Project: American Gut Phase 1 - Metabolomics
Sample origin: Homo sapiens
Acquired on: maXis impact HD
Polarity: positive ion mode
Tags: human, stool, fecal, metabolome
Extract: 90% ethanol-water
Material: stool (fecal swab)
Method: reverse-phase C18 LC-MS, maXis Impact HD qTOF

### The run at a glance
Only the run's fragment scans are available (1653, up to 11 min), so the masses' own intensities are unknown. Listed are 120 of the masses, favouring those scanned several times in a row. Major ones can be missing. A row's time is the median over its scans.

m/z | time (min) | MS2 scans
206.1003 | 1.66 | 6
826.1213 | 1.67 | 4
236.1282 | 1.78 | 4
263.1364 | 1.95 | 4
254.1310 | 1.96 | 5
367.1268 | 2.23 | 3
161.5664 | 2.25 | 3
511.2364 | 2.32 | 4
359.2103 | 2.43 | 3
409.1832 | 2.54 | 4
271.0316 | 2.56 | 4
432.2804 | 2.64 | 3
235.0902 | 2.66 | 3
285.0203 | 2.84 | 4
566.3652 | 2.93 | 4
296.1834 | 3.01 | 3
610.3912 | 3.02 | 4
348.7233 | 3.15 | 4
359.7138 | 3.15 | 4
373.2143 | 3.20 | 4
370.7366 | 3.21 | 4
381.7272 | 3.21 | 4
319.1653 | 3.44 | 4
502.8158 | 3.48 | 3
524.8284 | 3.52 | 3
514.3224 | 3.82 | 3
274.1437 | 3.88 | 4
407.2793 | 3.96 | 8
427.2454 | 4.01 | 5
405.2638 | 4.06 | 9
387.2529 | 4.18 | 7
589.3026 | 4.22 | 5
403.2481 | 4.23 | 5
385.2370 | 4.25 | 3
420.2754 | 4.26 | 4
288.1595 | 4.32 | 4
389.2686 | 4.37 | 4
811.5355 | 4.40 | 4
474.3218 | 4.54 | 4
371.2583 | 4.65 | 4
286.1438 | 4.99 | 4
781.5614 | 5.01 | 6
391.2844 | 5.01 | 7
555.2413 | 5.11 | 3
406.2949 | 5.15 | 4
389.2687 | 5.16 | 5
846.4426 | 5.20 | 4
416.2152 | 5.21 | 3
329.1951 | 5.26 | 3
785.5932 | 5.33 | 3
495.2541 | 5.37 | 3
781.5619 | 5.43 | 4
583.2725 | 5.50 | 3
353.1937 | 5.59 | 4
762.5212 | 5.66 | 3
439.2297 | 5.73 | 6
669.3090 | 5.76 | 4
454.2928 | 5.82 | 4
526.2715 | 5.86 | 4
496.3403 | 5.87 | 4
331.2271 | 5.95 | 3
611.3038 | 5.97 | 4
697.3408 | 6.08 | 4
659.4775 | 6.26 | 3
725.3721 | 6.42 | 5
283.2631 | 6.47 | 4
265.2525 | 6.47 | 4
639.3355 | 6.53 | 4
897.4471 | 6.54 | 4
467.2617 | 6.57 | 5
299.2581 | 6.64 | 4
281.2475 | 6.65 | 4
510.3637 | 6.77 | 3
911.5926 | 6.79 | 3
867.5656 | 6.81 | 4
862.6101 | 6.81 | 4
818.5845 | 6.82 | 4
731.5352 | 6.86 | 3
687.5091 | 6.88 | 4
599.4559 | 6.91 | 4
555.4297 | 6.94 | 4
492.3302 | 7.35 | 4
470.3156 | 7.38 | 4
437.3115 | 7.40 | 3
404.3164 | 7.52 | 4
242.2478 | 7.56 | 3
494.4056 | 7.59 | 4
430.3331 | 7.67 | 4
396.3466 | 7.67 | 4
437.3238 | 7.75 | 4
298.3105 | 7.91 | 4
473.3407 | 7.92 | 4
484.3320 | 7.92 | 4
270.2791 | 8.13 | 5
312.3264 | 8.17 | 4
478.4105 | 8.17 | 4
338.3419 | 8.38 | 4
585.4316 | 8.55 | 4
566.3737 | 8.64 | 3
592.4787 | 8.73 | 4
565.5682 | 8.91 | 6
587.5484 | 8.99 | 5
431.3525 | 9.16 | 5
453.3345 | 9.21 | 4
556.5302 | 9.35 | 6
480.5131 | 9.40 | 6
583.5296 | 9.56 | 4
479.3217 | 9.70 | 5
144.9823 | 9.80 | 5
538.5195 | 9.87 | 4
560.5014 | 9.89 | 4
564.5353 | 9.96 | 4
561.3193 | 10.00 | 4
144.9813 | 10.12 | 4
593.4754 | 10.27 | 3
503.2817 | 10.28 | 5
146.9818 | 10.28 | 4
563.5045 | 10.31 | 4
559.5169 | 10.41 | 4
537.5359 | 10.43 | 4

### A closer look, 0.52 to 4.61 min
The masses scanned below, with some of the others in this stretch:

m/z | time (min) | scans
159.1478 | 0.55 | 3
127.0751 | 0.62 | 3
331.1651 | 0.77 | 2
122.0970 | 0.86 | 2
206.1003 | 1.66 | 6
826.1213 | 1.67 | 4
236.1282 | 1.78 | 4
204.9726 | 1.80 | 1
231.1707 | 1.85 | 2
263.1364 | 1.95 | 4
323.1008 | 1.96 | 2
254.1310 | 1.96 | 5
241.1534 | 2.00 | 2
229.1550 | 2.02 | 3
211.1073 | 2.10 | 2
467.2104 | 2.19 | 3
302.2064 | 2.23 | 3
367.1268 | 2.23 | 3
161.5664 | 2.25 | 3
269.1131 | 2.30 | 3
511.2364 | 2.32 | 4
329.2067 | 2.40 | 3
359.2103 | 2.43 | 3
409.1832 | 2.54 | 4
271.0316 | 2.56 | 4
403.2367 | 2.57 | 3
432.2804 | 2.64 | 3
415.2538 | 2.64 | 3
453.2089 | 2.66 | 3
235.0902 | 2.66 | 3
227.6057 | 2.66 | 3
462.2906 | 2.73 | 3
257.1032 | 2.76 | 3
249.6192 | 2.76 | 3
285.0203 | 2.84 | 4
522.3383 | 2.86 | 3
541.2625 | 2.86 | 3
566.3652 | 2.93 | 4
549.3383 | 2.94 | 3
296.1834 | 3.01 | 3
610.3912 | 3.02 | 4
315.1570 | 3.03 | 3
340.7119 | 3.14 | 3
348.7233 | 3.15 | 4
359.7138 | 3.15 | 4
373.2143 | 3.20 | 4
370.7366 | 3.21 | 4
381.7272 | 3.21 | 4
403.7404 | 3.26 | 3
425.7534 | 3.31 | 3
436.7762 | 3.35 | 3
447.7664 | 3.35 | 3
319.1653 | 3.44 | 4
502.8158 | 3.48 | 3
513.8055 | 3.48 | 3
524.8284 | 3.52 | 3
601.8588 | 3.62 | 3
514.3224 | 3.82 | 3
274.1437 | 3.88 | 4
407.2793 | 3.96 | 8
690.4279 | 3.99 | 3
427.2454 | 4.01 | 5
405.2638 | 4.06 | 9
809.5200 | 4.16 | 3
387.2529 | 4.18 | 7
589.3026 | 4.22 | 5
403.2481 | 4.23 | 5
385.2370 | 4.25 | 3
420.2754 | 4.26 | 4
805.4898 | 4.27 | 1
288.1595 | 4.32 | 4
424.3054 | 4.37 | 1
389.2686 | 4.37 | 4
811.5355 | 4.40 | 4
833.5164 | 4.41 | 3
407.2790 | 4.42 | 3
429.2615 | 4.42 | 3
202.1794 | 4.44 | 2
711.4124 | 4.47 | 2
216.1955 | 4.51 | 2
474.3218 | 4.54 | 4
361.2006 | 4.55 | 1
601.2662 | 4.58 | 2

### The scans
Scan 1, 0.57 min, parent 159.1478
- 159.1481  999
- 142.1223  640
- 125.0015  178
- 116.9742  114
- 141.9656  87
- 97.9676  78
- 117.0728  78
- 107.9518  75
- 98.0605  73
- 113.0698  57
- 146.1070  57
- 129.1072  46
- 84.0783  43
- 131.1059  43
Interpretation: Neutral losses: NH3 to 142.1223. By mass alone: 142.1223 C8H16NO+.

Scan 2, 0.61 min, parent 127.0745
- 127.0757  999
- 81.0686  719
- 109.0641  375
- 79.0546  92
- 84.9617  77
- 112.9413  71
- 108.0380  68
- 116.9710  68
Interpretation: Neutral losses: H2O to 109.0641, CH2O2 to 81.0686. By mass alone: 79.0546 C6H7+.

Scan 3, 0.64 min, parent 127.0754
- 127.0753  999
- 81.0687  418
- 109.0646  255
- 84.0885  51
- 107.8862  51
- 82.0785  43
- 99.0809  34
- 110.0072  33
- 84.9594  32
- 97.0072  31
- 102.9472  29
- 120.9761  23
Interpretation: Neutral losses: H2O to 109.0646. Ion formula probably C7H11O2+. A better scan would help confirm this.

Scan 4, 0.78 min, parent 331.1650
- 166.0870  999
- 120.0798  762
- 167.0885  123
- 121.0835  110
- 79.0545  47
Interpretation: [2M+H]+ of C9H11NO2, probably Phenylalanine, NC(Cc1ccccc1)C(=O)O. Another ion of the same compound would help confirm this. Confidence 0.80.

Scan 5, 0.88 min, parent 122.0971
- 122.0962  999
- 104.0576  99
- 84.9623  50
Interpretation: Ion formula probably C8H12N+.

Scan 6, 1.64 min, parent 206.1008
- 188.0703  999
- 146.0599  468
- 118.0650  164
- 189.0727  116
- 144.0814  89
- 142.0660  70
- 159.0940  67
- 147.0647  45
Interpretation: [M+H]+ of C11H12N2O2, probably Tryptophan, NC(Cc1c[nH]c2ccccc12)C(=O)O. What was isolated is the M+1 isotope of that ion. Confidence 0.79.

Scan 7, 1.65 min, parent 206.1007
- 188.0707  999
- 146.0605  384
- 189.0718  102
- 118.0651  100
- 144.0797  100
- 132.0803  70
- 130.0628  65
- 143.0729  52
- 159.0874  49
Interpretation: [M+H]+ of C11H12N2O2, probably Tryptophan, NC(Cc1c[nH]c2ccccc12)C(=O)O. What was isolated is the M+1 isotope of that ion. Confidence 0.86.

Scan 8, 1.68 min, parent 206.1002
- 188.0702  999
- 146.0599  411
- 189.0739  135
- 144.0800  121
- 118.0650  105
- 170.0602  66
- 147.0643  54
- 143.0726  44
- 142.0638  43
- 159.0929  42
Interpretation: [M+H]+ of C11H12N2O2, probably Tryptophan, NC(Cc1c[nH]c2ccccc12)C(=O)O. Confidence 0.87. Likely class: Indoles and derivatives. What was isolated is the M+1 isotope of that ion.

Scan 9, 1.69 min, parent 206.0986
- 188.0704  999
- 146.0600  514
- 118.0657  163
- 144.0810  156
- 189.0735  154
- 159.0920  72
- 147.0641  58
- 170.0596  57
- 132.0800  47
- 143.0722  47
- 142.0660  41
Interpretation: By mass alone: 144.0810 C10H10N+.

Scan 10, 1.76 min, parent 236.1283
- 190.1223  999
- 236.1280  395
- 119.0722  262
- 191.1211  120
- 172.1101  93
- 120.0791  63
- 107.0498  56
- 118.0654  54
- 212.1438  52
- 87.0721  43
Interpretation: Neutral losses: CH2O2 to 190.1223. C13H18NO3+; most likely C13H17NO3 as [M+H]+. No structure assigned. A better scan would help confirm this. Confidence 0.90.

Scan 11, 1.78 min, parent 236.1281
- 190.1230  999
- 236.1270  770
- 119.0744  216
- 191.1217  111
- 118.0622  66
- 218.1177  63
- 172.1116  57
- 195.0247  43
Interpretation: Neutral losses: CH2O2 to 190.1230. C13H18NO3+; most likely C13H17NO3 as [M+H]+. No structure assigned. A better scan would help confirm this. Confidence 0.90.

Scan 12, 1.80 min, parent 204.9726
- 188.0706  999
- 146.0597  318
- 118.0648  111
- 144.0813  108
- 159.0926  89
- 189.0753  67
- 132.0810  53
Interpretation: Not annotated.

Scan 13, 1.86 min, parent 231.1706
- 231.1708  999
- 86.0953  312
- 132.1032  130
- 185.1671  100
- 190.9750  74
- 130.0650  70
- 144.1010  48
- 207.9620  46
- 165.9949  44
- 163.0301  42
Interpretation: Ion formula probably C11H23N2O3+.

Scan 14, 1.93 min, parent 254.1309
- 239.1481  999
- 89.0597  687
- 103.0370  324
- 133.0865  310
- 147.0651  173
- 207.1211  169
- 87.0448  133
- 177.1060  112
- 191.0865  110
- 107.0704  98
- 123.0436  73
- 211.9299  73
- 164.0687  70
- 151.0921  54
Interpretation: No annotation.

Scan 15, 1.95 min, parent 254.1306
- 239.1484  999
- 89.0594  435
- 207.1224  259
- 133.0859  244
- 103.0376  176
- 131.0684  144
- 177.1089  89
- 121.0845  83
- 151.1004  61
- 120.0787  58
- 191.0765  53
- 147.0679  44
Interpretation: No annotation.

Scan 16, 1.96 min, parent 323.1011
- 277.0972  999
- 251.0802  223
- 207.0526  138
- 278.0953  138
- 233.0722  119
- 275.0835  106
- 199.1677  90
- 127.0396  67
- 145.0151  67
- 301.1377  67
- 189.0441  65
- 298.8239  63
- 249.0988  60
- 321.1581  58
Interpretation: Ion formula probably C11H20N2O7P+. A better scan would help confirm this.

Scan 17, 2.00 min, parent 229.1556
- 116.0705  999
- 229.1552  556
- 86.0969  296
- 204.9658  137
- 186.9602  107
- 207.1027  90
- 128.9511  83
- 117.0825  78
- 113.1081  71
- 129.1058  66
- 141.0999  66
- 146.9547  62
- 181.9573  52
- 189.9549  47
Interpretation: By mass alone: 116.0705 C5H10NO2+, 86.0969 C5H12N+.

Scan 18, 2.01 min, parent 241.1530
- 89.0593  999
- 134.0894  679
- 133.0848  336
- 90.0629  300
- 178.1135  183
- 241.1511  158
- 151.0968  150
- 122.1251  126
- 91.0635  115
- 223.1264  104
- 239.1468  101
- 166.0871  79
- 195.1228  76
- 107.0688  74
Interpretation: By mass alone: 89.0593 C4H9O2+.

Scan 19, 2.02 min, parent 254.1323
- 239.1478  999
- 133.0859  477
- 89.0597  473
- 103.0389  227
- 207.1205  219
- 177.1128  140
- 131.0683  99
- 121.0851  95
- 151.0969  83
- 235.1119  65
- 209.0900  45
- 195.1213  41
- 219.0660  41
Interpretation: Unknown.

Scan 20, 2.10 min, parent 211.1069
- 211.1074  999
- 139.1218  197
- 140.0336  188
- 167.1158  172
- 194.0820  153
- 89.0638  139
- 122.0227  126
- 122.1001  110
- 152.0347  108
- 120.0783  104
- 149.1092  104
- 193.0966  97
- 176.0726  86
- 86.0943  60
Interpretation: Neutral losses: H2O to 193.0966, C3H9N to 152.0347. Ion formula C10H15N2O3+; adduct and structure open. A better scan would help confirm this.

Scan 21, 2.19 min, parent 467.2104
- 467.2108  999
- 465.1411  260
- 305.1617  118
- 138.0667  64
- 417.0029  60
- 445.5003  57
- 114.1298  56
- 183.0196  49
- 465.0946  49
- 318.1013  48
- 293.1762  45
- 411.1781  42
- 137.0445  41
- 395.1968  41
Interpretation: Ion formula probably C18H36NaO12+. A better scan would help confirm this.

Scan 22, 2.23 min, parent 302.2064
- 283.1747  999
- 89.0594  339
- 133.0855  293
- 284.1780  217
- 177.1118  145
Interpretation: Reads as magnesium adduct ion (MgC16H31O2Na+). Confidence 0.53.

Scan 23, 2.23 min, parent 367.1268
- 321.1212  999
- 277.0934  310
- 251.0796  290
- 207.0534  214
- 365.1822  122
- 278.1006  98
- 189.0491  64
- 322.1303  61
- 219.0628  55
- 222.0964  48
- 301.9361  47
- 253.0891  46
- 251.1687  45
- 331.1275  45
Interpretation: Neutral losses: CH2O2 to 321.1212. C18H18F3N2O3+; most likely C18H17F3N2O3 as [M+H]+. No structure assigned. A better scan would help confirm this. Confidence 0.79.
Candidates for C18H17F3N2O3 [M+H]+, with the chance of each:
  Ridogrel, O=C(O)CCCCON=C(c1cccnc1)c1cccc(C(F)(F)F)c1, p=25%
  none of these, p=75%

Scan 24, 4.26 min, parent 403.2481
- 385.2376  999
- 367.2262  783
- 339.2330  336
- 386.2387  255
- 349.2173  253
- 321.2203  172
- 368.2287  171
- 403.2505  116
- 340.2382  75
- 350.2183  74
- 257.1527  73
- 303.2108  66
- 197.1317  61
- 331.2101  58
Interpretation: Neutral formula C24H34O5 ([M+H]+); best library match Dehydrocholic acid, SMILES CC(CCC(=O)O)C1CCC2C3C(=O)CC4CC(=O)CCC4(C)C3CC(=O)C12C.

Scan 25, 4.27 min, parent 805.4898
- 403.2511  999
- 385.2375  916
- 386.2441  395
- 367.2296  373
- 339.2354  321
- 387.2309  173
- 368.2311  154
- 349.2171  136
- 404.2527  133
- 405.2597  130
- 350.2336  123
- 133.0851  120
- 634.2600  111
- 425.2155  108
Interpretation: Elutes with scan 24, and together they fit one molecule, C24H34O5, as [M+H]+ there and [2M+H]+ here. The ion is then C48H69O10+.

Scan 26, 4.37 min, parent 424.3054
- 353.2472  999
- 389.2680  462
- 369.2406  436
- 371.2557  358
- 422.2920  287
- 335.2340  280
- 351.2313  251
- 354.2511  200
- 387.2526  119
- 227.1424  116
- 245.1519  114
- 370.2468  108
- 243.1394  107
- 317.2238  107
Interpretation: Neutral losses: H2O + NH3 to 389.2680. Tentatively 7-Ketodeoxycholic acid, CC(CCC(=O)O)C1CCC2C3C(=O)CC4CC(O)CCC4(C)C3CC(O)C12C or a related isomer (C24H38O5, [M+NH4]+).

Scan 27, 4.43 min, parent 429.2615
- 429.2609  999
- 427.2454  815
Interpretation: Comes out with scan 26, and together they fit one molecule, C24H38O5, as [M+NH4]+ there and [M+Na]+ here. That would make the ion C24H38NaO5+.

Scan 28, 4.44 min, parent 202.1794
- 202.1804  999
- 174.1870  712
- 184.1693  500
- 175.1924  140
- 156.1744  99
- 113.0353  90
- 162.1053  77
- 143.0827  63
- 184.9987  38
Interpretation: Neutral losses: H2O to 184.1693, CH2O2 to 156.1744. Ion formula C11H24NO2+; adduct and structure open. A better scan would help confirm this.

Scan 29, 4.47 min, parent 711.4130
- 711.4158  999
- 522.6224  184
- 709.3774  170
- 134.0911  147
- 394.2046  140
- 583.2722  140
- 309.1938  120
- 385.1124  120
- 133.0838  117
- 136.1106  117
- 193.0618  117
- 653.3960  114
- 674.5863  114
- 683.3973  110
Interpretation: Ion formula probably C32H64NaO15+. Another ion of the same compound would help confirm this.

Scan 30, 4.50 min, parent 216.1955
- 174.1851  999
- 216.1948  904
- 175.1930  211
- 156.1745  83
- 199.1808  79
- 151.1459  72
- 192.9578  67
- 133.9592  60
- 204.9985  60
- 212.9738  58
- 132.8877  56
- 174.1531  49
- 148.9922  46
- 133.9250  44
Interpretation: Neutral losses: C2H2O to 174.1851. C12H26NO2+; most likely C12H25NO2 as [M+H]+. No structure assigned. A better scan would help confirm this. Confidence 0.91.
Candidates for C12H25NO2 [M+H]+, with the chance of each:
  CC(=O)NCCCCCCCCCCO (in silico), p=9%
  CCCCCCCCN(CCO)C(C)=O (in silico), p=5%
  none of these, p=86%

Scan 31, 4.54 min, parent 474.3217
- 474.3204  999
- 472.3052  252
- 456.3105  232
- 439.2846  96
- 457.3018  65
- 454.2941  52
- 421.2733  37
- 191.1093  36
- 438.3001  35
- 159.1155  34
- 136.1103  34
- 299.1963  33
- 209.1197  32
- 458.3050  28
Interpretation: Neutral losses: H2O to 456.3105, H2O + NH3 to 439.2846, 2 H2O to 438.3001. Ion formula probably C28H44NO5+.

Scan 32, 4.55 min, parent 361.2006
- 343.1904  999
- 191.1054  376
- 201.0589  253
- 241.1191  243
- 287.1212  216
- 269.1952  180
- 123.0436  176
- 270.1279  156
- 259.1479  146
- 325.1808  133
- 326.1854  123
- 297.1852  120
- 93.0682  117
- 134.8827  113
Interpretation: Neutral losses: H2O to 343.1904, 2 H2O to 325.1808, CH2O2 + H2O to 297.1852. C21H29O5+; most likely C21H28O5 as [M+H]+. No structure assigned.

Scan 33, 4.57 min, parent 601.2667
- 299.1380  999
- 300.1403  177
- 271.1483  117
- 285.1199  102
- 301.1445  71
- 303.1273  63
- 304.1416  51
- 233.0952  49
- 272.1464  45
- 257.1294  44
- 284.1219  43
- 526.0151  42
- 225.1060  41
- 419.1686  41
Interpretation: Ion formula probably C33H37N4O7+. A better scan would help confirm this.

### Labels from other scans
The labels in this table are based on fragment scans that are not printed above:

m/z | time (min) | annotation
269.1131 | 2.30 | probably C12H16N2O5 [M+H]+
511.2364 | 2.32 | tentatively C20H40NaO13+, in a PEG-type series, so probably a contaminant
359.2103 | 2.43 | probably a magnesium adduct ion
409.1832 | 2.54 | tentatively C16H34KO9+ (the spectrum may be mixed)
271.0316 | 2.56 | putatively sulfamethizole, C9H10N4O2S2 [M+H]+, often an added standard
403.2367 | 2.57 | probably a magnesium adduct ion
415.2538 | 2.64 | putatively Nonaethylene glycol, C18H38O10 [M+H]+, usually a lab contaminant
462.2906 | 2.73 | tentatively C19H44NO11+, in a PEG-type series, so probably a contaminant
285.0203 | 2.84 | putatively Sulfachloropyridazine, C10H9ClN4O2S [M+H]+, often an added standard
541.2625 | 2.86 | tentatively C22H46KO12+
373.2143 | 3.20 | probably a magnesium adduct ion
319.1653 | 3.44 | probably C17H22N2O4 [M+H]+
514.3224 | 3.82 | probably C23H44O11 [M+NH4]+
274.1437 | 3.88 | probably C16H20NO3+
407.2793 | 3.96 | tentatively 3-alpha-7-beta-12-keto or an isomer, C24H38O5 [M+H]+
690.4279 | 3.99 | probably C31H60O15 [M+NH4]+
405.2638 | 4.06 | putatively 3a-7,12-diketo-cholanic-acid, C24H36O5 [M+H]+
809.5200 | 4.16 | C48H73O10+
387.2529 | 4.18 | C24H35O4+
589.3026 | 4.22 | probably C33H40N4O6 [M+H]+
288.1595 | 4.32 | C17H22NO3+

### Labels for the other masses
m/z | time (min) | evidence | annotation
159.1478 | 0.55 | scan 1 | unknown
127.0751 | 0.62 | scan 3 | tentatively C7H11O2+
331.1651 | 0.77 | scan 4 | likely Phenylalanine, C9H11NO2 [2M+H]+
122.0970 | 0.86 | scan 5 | tentatively C8H12N+
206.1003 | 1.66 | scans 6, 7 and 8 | perhaps an isotope peak of C11H13N2O2+
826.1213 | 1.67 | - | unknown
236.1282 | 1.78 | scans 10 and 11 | probably C13H17NO3 [M+H]+
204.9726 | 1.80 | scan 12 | unknown
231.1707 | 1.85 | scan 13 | tentatively C11H23N2O3+
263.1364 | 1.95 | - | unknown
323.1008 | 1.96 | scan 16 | tentatively C11H20N2O7P+
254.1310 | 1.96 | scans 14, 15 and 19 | unknown
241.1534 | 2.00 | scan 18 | unknown
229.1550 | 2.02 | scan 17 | unknown
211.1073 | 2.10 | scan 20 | probably C10H15N2O3+
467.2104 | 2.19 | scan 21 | tentatively C18H36NaO12+, in a PEG-type series, so probably a contaminant
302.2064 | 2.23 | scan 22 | probably a magnesium adduct ion
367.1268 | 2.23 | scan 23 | probably C18H17F3N2O3 [M+H]+
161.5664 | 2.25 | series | probably an ethoxylated polymer, one of a series with steps of C2H4O
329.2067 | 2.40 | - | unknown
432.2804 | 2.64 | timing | probably [M+NH4]+ of the molecule that gives 415.2538 (putatively Nonaethylene glycol), usually a lab contaminant
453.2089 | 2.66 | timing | probably [M+K]+ of the molecule that gives 415.2538 (putatively Nonaethylene glycol), usually a lab contaminant
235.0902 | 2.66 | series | probably an ethoxylated polymer, one of a series with steps of C2H4O
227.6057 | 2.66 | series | probably an ethoxylated polymer, one of a series with steps of C2H4O
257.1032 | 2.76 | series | probably an ethoxylated polymer, one of a series with steps of C2H4O
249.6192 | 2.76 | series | probably an ethoxylated polymer, one of a series with steps of C2H4O
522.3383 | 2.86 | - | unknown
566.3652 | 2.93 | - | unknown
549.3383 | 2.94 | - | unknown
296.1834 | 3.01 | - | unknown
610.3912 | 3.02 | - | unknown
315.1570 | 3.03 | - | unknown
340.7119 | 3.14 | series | probably an ethoxylated polymer, one of a series with steps of C2H4O
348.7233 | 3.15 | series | probably an ethoxylated polymer, one of a series with steps of C2H4O
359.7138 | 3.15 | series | probably an ethoxylated polymer, one of a series with steps of C2H4O
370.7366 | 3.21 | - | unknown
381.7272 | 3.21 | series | probably an ethoxylated polymer, one of a series with steps of C2H4O
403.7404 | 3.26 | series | probably an ethoxylated polymer, one of a series with steps of C2H4O
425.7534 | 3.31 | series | probably an ethoxylated polymer, one of a series with steps of C2H4O
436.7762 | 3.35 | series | probably an ethoxylated polymer, one of a series with steps of C2H4O
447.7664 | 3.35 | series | probably an ethoxylated polymer, one of a series with steps of C2H4O
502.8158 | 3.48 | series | probably an ethoxylated polymer, one of a series with steps of C2H4O
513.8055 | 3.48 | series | probably an ethoxylated polymer, one of a series with steps of C2H4O
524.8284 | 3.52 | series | probably an ethoxylated polymer, one of a series with steps of C2H4O
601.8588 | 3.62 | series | probably an ethoxylated polymer, one of a series with steps of C2H4O
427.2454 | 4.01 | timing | probably [M+Na]+ of the molecule that gives 405.2638 (putatively 3a-7,12-diketo-cholanic-acid)
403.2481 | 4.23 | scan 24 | putatively Dehydrocholic acid, C24H34O5 [M+H]+
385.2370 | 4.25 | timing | probably [M+H-H2O]+ of the molecule that gives 403.2481 (putatively Dehydrocholic acid)
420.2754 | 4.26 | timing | probably [M+NH4]+ of the molecule that gives 403.2481 (putatively Dehydrocholic acid)
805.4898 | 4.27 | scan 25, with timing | probably [2M+H]+ of the molecule that gives 403.2481 (putatively Dehydrocholic acid)
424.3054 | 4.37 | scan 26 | tentatively 7-Ketodeoxycholic acid or an isomer, C24H38O5 [M+NH4]+
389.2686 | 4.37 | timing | probably [M+H-H2O]+ of the molecule that gives 424.3054 (tentatively 7-Ketodeoxycholic acid or an isomer)
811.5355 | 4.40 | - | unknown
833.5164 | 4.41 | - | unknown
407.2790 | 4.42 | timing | probably [M+H]+ of the molecule that gives 424.3054 (tentatively 7-Ketodeoxycholic acid or an isomer)
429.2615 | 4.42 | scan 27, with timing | probably [M+Na]+ of the molecule that gives 424.3054 (tentatively 7-Ketodeoxycholic acid or an isomer)
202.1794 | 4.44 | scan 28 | probably C11H24NO2+
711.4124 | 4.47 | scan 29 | tentatively C32H64NaO15+
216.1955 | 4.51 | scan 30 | probably C12H25NO2 [M+H]+
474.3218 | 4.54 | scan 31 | tentatively C28H44NO5+
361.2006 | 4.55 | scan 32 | probably C21H28O5 [M+H]+
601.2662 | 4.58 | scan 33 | tentatively C33H37N4O7+

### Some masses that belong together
- At 2.64 min, 3 masses probably come from one molecule, putatively Nonaethylene glycol (C18H38O10), usually a lab contaminant: 415.2538 [M+H]+, 432.2804 [M+NH4]+ and 453.2089 [M+K]+.
- At 4.06 min, 2 masses probably come from one molecule, putatively 3a-7,12-diketo-cholanic-acid (C24H36O5): 405.2638 [M+H]+ and 427.2454 [M+Na]+.
- At 4.23 min, 4 masses probably come from one molecule, putatively Dehydrocholic acid (C24H34O5): 403.2481 [M+H]+, 420.2754 [M+NH4]+, 385.2370 [M+H-H2O]+ and 805.4898 [2M+H]+.
- At 4.37 min, 4 masses probably come from one molecule, tentatively 7-Ketodeoxycholic acid or an isomer (C24H38O5): 424.3054 [M+NH4]+, 407.2790 [M+H]+, 429.2615 [M+Na]+ and 389.2686 [M+H-H2O]+.